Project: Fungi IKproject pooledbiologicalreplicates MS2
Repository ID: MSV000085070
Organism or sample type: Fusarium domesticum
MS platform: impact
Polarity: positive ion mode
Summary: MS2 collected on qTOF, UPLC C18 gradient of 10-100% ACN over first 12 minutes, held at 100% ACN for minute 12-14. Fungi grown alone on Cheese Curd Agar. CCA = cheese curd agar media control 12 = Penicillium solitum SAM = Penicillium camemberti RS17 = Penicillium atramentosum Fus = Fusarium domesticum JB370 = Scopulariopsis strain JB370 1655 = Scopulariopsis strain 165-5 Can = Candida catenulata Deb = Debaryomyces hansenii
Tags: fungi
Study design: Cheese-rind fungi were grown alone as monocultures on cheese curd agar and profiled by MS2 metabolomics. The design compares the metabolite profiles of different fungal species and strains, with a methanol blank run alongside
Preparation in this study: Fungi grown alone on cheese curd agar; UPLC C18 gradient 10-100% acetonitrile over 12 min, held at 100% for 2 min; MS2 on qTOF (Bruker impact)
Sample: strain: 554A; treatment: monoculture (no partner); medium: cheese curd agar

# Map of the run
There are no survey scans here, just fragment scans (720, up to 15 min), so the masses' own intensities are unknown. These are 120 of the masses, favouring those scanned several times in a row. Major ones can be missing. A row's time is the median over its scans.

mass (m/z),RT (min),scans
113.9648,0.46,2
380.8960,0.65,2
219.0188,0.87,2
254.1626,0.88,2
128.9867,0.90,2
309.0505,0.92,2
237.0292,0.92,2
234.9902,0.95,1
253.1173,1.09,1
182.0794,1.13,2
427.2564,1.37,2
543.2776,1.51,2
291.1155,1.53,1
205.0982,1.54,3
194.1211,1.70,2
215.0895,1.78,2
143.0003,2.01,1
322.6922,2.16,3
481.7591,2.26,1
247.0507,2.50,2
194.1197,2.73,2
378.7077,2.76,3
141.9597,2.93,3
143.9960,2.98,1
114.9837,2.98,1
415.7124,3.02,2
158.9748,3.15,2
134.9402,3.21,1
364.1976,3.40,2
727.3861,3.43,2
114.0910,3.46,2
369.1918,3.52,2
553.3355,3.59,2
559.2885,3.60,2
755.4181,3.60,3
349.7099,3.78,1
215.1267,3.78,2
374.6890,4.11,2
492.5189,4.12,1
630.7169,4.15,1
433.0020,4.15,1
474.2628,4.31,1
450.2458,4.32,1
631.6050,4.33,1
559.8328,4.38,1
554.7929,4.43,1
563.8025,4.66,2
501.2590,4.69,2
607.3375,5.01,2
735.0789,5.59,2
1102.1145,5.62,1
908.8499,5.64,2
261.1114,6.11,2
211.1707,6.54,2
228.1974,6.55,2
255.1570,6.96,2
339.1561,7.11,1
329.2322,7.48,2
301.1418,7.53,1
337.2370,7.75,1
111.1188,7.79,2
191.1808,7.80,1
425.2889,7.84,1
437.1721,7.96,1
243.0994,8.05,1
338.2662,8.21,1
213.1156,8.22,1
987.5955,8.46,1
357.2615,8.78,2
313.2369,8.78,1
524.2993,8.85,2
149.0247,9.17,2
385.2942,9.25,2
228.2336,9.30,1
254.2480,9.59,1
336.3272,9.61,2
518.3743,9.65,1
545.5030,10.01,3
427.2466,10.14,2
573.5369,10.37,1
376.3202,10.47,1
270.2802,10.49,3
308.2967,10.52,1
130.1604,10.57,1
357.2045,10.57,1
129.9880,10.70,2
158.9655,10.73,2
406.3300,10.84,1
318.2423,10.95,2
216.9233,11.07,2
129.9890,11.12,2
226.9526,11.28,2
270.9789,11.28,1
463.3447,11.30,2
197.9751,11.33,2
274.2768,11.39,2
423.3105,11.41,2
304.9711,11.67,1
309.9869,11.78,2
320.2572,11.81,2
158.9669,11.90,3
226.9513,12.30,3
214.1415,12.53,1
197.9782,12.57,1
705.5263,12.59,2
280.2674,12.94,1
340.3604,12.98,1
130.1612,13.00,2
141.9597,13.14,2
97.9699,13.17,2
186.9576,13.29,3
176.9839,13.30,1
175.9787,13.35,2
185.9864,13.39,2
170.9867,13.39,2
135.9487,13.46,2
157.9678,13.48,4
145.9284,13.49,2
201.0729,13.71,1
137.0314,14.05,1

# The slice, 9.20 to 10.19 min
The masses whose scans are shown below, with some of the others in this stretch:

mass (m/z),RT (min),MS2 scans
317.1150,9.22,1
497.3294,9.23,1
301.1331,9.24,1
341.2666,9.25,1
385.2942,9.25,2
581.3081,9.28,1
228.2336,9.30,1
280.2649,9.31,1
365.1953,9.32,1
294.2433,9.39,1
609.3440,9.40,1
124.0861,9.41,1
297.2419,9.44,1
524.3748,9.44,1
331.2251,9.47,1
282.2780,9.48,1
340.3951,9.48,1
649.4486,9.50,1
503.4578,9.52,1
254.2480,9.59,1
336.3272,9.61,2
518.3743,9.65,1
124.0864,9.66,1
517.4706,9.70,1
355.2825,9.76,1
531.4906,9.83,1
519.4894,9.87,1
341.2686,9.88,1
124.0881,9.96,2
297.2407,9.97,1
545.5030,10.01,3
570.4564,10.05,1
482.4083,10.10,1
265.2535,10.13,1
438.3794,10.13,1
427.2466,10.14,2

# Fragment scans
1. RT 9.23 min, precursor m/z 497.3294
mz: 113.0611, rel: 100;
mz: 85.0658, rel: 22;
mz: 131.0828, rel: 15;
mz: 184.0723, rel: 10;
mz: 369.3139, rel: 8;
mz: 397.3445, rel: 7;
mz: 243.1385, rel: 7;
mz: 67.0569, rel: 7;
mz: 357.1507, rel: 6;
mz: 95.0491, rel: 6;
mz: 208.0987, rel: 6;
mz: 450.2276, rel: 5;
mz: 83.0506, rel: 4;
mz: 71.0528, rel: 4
By mass alone: 113.0611 C6H9O2+, 85.0658 C5H9O+. Formula: undetermined. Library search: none.

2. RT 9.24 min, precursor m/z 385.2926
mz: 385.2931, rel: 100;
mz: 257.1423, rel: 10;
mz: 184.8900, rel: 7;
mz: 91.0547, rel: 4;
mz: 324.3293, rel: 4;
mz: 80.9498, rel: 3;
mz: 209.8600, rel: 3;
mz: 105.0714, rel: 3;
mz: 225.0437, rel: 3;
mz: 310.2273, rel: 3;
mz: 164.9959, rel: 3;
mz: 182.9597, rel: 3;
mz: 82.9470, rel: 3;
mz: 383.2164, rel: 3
By mass alone: 105.0714 C8H9+, 91.0547 C7H7+. Formula: undetermined. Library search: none.

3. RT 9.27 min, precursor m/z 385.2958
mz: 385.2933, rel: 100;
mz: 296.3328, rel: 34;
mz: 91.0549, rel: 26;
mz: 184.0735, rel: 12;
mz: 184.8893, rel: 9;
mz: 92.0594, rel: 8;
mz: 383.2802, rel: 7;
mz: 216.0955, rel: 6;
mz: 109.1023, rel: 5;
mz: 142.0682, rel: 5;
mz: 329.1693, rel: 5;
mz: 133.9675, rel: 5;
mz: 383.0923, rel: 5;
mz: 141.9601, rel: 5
By mass alone: 109.1023 C8H13+, 91.0549 C7H7+. Formula: undetermined. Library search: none.

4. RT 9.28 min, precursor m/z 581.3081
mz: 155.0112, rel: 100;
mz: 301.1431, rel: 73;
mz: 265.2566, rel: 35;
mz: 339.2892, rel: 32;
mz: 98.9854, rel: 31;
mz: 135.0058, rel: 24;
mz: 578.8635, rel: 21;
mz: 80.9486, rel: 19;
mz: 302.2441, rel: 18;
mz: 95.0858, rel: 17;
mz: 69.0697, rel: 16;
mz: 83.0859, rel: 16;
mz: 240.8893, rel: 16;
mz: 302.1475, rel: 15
By mass alone: 95.0858 C7H11+, 83.0859 C6H11+, 69.0697 C5H9+. Formula: undetermined. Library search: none.

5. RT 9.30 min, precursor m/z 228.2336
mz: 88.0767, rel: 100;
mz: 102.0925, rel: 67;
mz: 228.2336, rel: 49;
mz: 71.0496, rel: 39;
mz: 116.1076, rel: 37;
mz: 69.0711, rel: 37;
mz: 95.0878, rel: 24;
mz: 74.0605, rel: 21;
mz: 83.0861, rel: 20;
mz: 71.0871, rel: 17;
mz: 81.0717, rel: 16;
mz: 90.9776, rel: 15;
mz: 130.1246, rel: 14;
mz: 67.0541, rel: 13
[M+H]+ of C14H29NO; a weak lead is Tetradecanamide, CCCCCCCCCCCCCC(N)=O or something close to it. (p = 0.58).
Peaks:
  67.0541 C5H7+
  69.0711 C5H9+
  71.0496 C4H7O+
  74.0605 C3H8NO+
  83.0861 C6H11+
  88.0767 C4H10NO+
  102.0925 C5H12NO+
  116.1076 C6H14NO+
  228.2336 precursor

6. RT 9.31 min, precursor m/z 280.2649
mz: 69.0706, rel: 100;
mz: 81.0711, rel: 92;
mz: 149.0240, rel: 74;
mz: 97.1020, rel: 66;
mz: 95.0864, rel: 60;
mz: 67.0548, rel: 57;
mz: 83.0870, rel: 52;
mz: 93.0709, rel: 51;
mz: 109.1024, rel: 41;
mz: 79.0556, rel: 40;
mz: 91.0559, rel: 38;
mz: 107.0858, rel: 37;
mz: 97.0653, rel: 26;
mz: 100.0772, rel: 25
Tentatively the lipid FA 18:2 amide (C18H33NO, [M+H]+). This scan alone may not settle the call. (p = 0.59).
Peaks:
  67.0548 C5H7+
  69.0706 C5H9+
  79.0556 C6H7+
  81.0711 C6H9+
  83.0870 C6H11+
  93.0709 C7H9+
  95.0864 C7H11+
  97.0653 C6H9O+
  97.1020 C7H13+
  100.0772 C5H10NO+
  107.0858 C8H11+
  109.1024 C8H13+

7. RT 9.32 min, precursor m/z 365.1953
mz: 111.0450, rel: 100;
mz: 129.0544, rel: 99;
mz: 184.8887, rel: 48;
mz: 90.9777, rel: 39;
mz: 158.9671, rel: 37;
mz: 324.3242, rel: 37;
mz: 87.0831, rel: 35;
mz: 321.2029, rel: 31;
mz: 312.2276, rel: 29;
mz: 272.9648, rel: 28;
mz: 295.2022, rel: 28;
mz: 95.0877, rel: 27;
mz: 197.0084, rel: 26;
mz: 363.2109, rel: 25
Formula: undetermined. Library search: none.

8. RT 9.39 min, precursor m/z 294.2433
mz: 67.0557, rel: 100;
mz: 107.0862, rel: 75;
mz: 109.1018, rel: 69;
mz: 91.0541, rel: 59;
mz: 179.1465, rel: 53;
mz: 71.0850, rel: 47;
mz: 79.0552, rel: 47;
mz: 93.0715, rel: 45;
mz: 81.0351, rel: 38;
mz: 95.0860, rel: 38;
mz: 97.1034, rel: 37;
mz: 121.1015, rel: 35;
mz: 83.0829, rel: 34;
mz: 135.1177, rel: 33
The ion is C18H32NO2+. (p = 1.00).
Peaks:
  67.0557 C5H7+
  71.0850 C5H11+
  79.0552 C6H7+
  91.0541 C7H7+
  93.0715 C7H9+
  95.0860 C7H11+
  107.0862 C8H11+
  109.1018 C8H13+
  121.1015 C9H13+
  135.1177 C10H15+

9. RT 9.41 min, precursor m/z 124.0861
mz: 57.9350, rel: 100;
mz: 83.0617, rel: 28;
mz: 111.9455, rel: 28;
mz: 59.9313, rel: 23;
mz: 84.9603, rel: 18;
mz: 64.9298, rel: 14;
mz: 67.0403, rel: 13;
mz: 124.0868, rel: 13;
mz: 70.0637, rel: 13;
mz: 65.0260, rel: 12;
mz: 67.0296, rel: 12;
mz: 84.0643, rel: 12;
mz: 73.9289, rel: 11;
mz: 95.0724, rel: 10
Best ion formula, uncertain: C6H10N3+. This spectrum alone may not be enough to confirm it. Some main peaks are unassigned, so the spectrum may be mixed.

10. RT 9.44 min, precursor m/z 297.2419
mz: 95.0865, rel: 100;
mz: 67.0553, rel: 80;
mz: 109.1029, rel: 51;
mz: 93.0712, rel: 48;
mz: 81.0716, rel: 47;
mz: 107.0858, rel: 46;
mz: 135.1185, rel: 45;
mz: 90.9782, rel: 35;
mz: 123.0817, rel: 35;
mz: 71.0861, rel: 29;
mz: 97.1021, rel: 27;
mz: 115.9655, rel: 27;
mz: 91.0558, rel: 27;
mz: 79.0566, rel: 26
The ion is C18H33O3+. Some main peaks are unassigned, so the spectrum may be mixed.

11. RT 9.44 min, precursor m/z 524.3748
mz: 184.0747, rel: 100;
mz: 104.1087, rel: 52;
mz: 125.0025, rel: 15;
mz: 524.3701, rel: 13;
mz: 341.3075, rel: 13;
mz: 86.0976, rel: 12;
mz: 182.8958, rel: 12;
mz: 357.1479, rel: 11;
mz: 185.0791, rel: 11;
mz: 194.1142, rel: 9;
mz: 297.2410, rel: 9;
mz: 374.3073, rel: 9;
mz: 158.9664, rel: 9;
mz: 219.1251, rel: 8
Best ion formula, uncertain: C26H55NO7P+. (p = 0.86).
Peaks:
  86.0976 C5H12N+
  184.0747 C5H15NO4P+
  341.3075 C21H41O3+
  374.3073 C24H40NO2+
  524.3701 precursor

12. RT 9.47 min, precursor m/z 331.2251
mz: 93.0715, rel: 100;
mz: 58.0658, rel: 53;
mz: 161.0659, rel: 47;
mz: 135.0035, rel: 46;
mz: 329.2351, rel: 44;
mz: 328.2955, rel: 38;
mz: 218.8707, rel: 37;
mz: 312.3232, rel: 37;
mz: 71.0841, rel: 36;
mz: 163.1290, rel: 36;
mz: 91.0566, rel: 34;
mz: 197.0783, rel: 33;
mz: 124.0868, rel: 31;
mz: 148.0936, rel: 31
By mass alone: 58.0658 C3H8N+. Formula: undetermined. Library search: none.

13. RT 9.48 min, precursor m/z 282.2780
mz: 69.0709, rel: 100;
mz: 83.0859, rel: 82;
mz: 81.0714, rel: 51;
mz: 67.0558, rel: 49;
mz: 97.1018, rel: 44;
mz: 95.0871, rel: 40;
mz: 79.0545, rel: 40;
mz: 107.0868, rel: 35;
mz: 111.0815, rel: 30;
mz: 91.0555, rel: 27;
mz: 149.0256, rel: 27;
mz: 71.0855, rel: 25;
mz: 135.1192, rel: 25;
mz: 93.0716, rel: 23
Likely formula C18H35NO ([M+H]+, ion C18H36NO+). (p = 0.85).
Peaks:
  69.0709 C5H9+
  71.0855 C5H11+
  79.0545 C6H7+
  81.0714 C6H9+
  83.0859 C6H11+
  91.0555 C7H7+
  95.0871 C7H11+
  97.1018 C7H13+
  107.0868 C8H11+
  111.0815 C7H11O+

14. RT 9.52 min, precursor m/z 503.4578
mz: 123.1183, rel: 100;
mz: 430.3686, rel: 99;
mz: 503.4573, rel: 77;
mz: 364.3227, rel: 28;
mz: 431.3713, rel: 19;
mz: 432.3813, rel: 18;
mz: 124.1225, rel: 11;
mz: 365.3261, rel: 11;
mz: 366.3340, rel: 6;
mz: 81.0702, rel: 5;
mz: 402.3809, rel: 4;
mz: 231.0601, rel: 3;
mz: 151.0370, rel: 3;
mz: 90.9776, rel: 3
By mass alone: 123.1183 C9H15+, 81.0702 C6H9+. Formula candidates: C32H59N2O2+ 0.38. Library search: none.

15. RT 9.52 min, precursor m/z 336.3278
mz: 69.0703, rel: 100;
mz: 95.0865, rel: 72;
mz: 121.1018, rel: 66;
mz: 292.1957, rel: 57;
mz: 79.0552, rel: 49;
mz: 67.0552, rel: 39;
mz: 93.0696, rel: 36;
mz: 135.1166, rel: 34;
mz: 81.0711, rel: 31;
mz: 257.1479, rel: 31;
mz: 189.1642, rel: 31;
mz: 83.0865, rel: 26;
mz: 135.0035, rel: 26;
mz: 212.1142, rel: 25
The ion is C22H42NO+. This scan alone may not settle the call. Some main peaks are unassigned, so the spectrum may be mixed.

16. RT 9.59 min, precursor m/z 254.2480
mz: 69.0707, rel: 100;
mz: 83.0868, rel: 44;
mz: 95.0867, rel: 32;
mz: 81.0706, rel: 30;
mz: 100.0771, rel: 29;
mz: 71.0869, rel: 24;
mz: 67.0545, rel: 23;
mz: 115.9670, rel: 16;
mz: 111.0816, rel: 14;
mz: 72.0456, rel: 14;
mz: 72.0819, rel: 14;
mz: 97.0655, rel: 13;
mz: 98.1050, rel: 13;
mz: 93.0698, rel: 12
The ion is C16H32NO+. (p = 1.00).
Peaks:
  67.0545 C5H7+
  69.0707 C5H9+
  71.0869 C5H11+
  72.0456 C3H6NO+
  72.0819 C4H10N+
  81.0706 C6H9+
  83.0868 C6H11+
  93.0698 C7H9+
  95.0867 C7H11+
  97.0655 C6H9O+
  100.0771 C5H10NO+
  111.0816 C7H11O+

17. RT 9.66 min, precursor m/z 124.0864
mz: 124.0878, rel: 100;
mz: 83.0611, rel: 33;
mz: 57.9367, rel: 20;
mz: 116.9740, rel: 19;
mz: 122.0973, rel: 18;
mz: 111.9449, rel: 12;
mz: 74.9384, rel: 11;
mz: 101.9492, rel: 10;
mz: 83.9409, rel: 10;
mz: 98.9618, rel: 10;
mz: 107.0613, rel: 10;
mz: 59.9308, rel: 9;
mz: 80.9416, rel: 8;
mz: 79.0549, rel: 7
Best ion formula, uncertain: C6H10N3+.

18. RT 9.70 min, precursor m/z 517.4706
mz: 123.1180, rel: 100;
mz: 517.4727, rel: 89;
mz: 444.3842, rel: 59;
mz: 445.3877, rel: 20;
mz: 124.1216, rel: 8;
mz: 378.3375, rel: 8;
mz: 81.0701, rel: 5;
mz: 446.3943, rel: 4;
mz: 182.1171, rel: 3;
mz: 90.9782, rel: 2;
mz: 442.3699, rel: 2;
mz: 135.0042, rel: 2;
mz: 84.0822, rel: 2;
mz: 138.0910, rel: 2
Formula candidates: C33H61N2O2+ 0.62. If right, neutral C33H60N2O2, [M+H]+. If C33H61N2O2+: fragment formulas: 444.3842 C29H50NO2+, 378.3375 C24H44NO2+, 123.1180 C9H15+, 81.0701 C6H9+. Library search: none.

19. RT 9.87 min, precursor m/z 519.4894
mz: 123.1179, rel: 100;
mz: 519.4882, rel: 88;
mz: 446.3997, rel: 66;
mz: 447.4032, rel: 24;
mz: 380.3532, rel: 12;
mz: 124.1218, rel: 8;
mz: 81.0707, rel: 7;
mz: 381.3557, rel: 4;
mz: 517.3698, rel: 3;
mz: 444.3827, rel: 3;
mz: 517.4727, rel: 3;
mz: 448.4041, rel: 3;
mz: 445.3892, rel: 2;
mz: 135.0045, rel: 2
Likely formula C33H62N2O2 ([M+H]+, ion C33H63N2O2+). (p = 0.79).
Peaks:
  81.0707 C6H9+
  123.1179 C9H15+
  380.3532 C24H46NO2+
  446.3997 C29H52NO2+ loss of C4H11N
  519.4882 precursor
Ranked candidates for C33H62N2O2 [M+H]+:
  CCCCCCCCCCCCCCCCCCCCC1CC(=O)N(C2CC(C)(C)NC(C)(C)C2)C1=O (in silico): 0.19
  something else: 0.81

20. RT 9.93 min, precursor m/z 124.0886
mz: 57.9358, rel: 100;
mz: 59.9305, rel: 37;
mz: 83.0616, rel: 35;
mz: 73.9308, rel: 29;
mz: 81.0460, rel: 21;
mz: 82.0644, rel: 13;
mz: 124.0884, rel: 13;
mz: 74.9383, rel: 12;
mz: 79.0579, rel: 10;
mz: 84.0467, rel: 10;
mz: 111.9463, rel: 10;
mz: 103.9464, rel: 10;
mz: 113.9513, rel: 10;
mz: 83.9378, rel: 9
By mass alone: 83.0616 C4H7N2+, 81.0460 C4H5N2+. Formula: undetermined. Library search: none.

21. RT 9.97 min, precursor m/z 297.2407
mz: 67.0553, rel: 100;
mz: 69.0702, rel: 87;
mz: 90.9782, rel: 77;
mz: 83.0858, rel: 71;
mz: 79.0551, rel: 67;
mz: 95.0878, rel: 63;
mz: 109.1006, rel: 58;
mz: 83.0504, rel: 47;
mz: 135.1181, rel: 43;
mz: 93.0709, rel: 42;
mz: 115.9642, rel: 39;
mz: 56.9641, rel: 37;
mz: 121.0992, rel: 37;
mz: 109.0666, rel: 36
Best ion formula, uncertain: C18H33O3+. Some main peaks are unassigned, so the spectrum may be mixed.

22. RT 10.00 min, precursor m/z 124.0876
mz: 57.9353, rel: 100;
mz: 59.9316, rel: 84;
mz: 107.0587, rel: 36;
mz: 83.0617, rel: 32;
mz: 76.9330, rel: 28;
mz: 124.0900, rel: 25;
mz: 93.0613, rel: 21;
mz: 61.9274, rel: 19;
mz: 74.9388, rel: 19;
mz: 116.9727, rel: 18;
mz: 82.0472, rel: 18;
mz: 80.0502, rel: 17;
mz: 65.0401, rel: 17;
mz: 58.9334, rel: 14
Best ion formula, uncertain: C6H10N3+. Some main peaks are unassigned, so the spectrum may be mixed.

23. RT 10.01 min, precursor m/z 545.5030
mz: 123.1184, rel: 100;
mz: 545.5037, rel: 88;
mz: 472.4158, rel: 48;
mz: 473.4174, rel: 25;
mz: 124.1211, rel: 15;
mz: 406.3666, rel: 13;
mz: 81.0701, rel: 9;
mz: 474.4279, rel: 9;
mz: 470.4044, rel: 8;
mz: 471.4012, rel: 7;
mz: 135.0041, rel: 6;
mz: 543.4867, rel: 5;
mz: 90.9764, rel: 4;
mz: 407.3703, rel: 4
By mass alone: 123.1184 C9H15+, 81.0701 C6H9+. Formula candidates: C35H65N2O2+ 0.34. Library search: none.

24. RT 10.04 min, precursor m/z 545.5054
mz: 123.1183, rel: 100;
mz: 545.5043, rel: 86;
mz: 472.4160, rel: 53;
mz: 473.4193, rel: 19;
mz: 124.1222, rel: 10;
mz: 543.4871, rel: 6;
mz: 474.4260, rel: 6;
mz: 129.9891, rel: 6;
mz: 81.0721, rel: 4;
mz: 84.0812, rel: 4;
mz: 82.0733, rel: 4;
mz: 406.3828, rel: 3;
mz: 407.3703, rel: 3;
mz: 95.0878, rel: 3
Best ion formula, uncertain: C35H65N2O2+. (p = 0.74).
Peaks:
  123.1183 C9H15+
  472.4160 C31H54NO2+ loss of C4H11N
  545.5043 precursor
Ranked candidates for C35H64N2O2 [M+H]+:
  CCCCCCCCCCCCCCCCCCCCC=CC1CC(=O)N(C2CC(C)(C)NC(C)(C)C2)C1=O (in silico): 0.20
  something else: 0.80

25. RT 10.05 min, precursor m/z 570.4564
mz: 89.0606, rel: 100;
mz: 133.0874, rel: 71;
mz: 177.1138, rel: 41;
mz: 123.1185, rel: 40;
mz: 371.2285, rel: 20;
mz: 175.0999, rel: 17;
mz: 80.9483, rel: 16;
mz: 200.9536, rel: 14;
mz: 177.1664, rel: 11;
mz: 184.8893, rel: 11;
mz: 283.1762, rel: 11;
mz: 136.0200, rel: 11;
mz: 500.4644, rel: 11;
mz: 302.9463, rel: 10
By mass alone: 123.1185 C9H15+, 89.0606 C4H9O2+. Formula: undetermined. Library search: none.

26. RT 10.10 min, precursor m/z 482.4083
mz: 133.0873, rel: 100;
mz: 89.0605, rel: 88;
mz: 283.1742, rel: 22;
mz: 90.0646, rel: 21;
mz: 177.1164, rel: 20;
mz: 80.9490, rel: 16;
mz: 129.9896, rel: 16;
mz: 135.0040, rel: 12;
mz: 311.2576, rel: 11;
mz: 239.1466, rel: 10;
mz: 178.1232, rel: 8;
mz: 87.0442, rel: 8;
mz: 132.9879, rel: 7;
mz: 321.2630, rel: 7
Best ion formula, uncertain: C25H56NO7+. This spectrum alone may not be enough to confirm it. (p = 0.53).
Peaks:
  87.0442 C4H7O2+
  177.1164 C11H15NO+•
  178.1232 C11H16NO+
  283.1742 C12H27O7+
  321.2630 C17H37O5+
Ranked candidates for C25H52O7 [M+NH4]+:
  CCCCCCCCCCCCCOCCOCCOCCOCCOCCOCCO: 0.11
  something else: 0.89

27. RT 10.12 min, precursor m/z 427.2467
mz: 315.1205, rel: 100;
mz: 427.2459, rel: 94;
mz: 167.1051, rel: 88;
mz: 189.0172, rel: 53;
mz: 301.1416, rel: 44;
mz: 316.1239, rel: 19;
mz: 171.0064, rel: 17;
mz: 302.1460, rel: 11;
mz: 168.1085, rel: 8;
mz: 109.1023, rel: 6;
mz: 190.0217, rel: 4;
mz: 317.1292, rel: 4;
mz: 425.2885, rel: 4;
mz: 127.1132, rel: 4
Likely formula C24H36O5 ([M+Na]+, ion C24H36NaO5+). (p = 0.96).
Peaks:
  109.1023 C8H13+
  167.1051 C8H16NaO2+
  189.0172 C8H6NaO4+
  301.1416 C16H22NaO4+
  315.1205 C16H20NaO5+
  427.2459 precursor
Ranked candidates for C24H36O5 [M+Na]+:
  CCCCC(CC)COC(=O)c1ccccc1C(=O)OCC(CC)CCC(C)=O (in silico): 0.08
  2-O-octanoyl 1-O-octyl benzene-1,2-dicarboxylate, CCCCCCCCOC(=O)c1ccccc1C(=O)OC(=O)CCCCCCC: 0.05
  something else: 0.87

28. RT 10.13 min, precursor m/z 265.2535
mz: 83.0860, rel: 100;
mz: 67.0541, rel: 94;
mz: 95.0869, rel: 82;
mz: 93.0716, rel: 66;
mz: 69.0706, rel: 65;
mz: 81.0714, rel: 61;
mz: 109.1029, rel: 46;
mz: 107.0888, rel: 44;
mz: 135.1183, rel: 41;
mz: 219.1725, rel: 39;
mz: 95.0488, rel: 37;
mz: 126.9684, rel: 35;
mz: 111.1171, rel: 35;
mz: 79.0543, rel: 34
By mass alone: 135.1183 C10H15+, 111.1171 C8H15+, 95.0869 C7H11+, 83.0860 C6H11+, 81.0714 C6H9+, 79.0543 C6H7+, 69.0706 C5H9+, 67.0541 C5H7+. Formula: undetermined. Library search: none.

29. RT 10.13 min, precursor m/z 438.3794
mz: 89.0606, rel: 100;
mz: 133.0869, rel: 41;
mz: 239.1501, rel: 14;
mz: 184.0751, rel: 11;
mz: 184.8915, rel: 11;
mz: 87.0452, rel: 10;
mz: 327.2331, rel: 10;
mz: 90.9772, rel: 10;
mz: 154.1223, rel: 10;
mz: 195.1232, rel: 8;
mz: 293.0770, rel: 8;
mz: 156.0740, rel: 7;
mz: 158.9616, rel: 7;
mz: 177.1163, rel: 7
By mass alone: 89.0606 C4H9O2+, 87.0452 C4H7O2+. Formula: undetermined. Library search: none.

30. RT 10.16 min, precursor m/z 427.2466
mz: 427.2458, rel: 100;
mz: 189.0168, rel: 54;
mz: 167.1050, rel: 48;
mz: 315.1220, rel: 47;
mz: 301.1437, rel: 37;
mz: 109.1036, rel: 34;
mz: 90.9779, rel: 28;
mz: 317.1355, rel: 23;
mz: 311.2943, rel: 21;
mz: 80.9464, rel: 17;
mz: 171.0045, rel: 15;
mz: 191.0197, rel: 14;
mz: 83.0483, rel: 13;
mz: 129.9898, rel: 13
The ion is C24H36NaO5+. This scan alone may not settle the call.

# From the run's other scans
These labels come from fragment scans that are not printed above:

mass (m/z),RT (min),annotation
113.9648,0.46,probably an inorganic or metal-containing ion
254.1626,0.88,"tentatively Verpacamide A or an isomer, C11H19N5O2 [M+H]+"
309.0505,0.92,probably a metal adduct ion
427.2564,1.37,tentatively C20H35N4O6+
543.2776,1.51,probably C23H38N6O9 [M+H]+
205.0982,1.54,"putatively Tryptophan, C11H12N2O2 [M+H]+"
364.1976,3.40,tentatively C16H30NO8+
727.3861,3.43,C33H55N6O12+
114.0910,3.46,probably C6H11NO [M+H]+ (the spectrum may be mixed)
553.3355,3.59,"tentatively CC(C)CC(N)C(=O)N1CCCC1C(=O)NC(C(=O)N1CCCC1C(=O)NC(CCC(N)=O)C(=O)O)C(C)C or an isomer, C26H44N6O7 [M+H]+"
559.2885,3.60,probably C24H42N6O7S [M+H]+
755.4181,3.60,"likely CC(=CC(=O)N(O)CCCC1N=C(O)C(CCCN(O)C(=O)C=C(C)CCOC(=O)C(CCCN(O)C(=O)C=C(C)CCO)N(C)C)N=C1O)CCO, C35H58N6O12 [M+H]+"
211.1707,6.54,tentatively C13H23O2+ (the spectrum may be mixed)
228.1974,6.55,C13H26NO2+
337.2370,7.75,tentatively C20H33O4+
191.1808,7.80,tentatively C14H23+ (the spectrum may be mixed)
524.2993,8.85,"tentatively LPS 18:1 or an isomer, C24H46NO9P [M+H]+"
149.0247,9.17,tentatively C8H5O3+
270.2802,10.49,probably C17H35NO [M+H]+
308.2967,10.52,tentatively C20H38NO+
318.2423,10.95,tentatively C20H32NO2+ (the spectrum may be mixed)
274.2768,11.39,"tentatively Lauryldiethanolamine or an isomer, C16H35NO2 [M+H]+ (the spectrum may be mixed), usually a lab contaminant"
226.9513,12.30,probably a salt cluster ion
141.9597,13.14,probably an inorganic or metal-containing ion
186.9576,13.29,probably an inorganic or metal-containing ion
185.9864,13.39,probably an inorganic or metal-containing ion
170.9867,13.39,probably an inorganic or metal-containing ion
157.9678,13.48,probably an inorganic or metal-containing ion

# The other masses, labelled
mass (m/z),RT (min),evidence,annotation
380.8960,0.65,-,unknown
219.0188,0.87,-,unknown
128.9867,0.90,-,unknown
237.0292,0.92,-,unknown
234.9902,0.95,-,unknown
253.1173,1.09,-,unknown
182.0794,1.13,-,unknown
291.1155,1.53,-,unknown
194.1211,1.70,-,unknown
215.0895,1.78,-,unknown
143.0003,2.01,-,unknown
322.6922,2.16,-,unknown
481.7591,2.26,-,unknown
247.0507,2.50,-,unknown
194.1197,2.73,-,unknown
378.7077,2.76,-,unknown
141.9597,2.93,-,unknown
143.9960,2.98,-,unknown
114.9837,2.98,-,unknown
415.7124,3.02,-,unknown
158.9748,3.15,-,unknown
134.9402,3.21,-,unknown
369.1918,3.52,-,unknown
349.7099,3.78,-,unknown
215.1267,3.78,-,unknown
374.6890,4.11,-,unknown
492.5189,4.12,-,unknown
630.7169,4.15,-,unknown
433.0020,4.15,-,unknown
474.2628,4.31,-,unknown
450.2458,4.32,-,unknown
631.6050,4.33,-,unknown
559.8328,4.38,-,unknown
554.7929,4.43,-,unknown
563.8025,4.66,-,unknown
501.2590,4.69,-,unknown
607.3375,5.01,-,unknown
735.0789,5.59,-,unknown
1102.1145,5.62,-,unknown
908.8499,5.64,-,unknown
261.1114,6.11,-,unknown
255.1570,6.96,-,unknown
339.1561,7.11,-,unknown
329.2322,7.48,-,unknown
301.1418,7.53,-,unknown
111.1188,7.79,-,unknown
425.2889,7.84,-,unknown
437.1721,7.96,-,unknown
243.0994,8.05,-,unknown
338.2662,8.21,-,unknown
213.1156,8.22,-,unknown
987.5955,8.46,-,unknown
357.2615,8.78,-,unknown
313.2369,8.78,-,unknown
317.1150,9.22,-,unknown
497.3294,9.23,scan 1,unknown
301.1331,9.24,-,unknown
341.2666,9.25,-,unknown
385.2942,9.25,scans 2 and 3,unknown
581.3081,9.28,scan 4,unknown
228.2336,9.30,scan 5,"tentatively Tetradecanamide or an isomer, C14H29NO [M+H]+, usually a lab contaminant"
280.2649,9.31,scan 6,"tentatively FA 18:2 amide, C18H33NO [M+H]+"
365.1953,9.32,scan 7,unknown
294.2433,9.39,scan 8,C18H32NO2+
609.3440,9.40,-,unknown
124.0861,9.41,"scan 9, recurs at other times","tentatively C6H10N3+ (the spectrum may be mixed) (perhaps background, or a peak's tail)"
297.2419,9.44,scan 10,probably C18H33O3+ (the spectrum may be mixed)
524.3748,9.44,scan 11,tentatively C26H55NO7P+
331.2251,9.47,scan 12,unknown
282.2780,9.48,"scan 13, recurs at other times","probably C18H35NO [M+H]+ (perhaps background, or a peak's tail)"
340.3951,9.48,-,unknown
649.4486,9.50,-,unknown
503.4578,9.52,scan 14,unknown
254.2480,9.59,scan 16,C16H32NO+
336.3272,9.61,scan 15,probably C22H42NO+ (the spectrum may be mixed)
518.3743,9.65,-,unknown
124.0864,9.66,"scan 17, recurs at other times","tentatively C6H10N3+ (perhaps background, or a peak's tail)"
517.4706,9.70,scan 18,unknown
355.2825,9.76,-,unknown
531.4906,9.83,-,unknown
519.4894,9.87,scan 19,probably C33H62N2O2 [M+H]+
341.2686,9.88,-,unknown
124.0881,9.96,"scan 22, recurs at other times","tentatively C6H10N3+ (the spectrum may be mixed) (perhaps background, or a peak's tail)"
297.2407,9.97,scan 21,tentatively C18H33O3+ (the spectrum may be mixed)
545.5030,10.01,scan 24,tentatively C35H65N2O2+
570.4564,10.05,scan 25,unknown
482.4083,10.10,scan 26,tentatively C25H56NO7+
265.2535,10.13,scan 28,unknown
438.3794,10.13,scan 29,unknown
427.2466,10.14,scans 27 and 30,probably C24H36O5 [M+Na]+
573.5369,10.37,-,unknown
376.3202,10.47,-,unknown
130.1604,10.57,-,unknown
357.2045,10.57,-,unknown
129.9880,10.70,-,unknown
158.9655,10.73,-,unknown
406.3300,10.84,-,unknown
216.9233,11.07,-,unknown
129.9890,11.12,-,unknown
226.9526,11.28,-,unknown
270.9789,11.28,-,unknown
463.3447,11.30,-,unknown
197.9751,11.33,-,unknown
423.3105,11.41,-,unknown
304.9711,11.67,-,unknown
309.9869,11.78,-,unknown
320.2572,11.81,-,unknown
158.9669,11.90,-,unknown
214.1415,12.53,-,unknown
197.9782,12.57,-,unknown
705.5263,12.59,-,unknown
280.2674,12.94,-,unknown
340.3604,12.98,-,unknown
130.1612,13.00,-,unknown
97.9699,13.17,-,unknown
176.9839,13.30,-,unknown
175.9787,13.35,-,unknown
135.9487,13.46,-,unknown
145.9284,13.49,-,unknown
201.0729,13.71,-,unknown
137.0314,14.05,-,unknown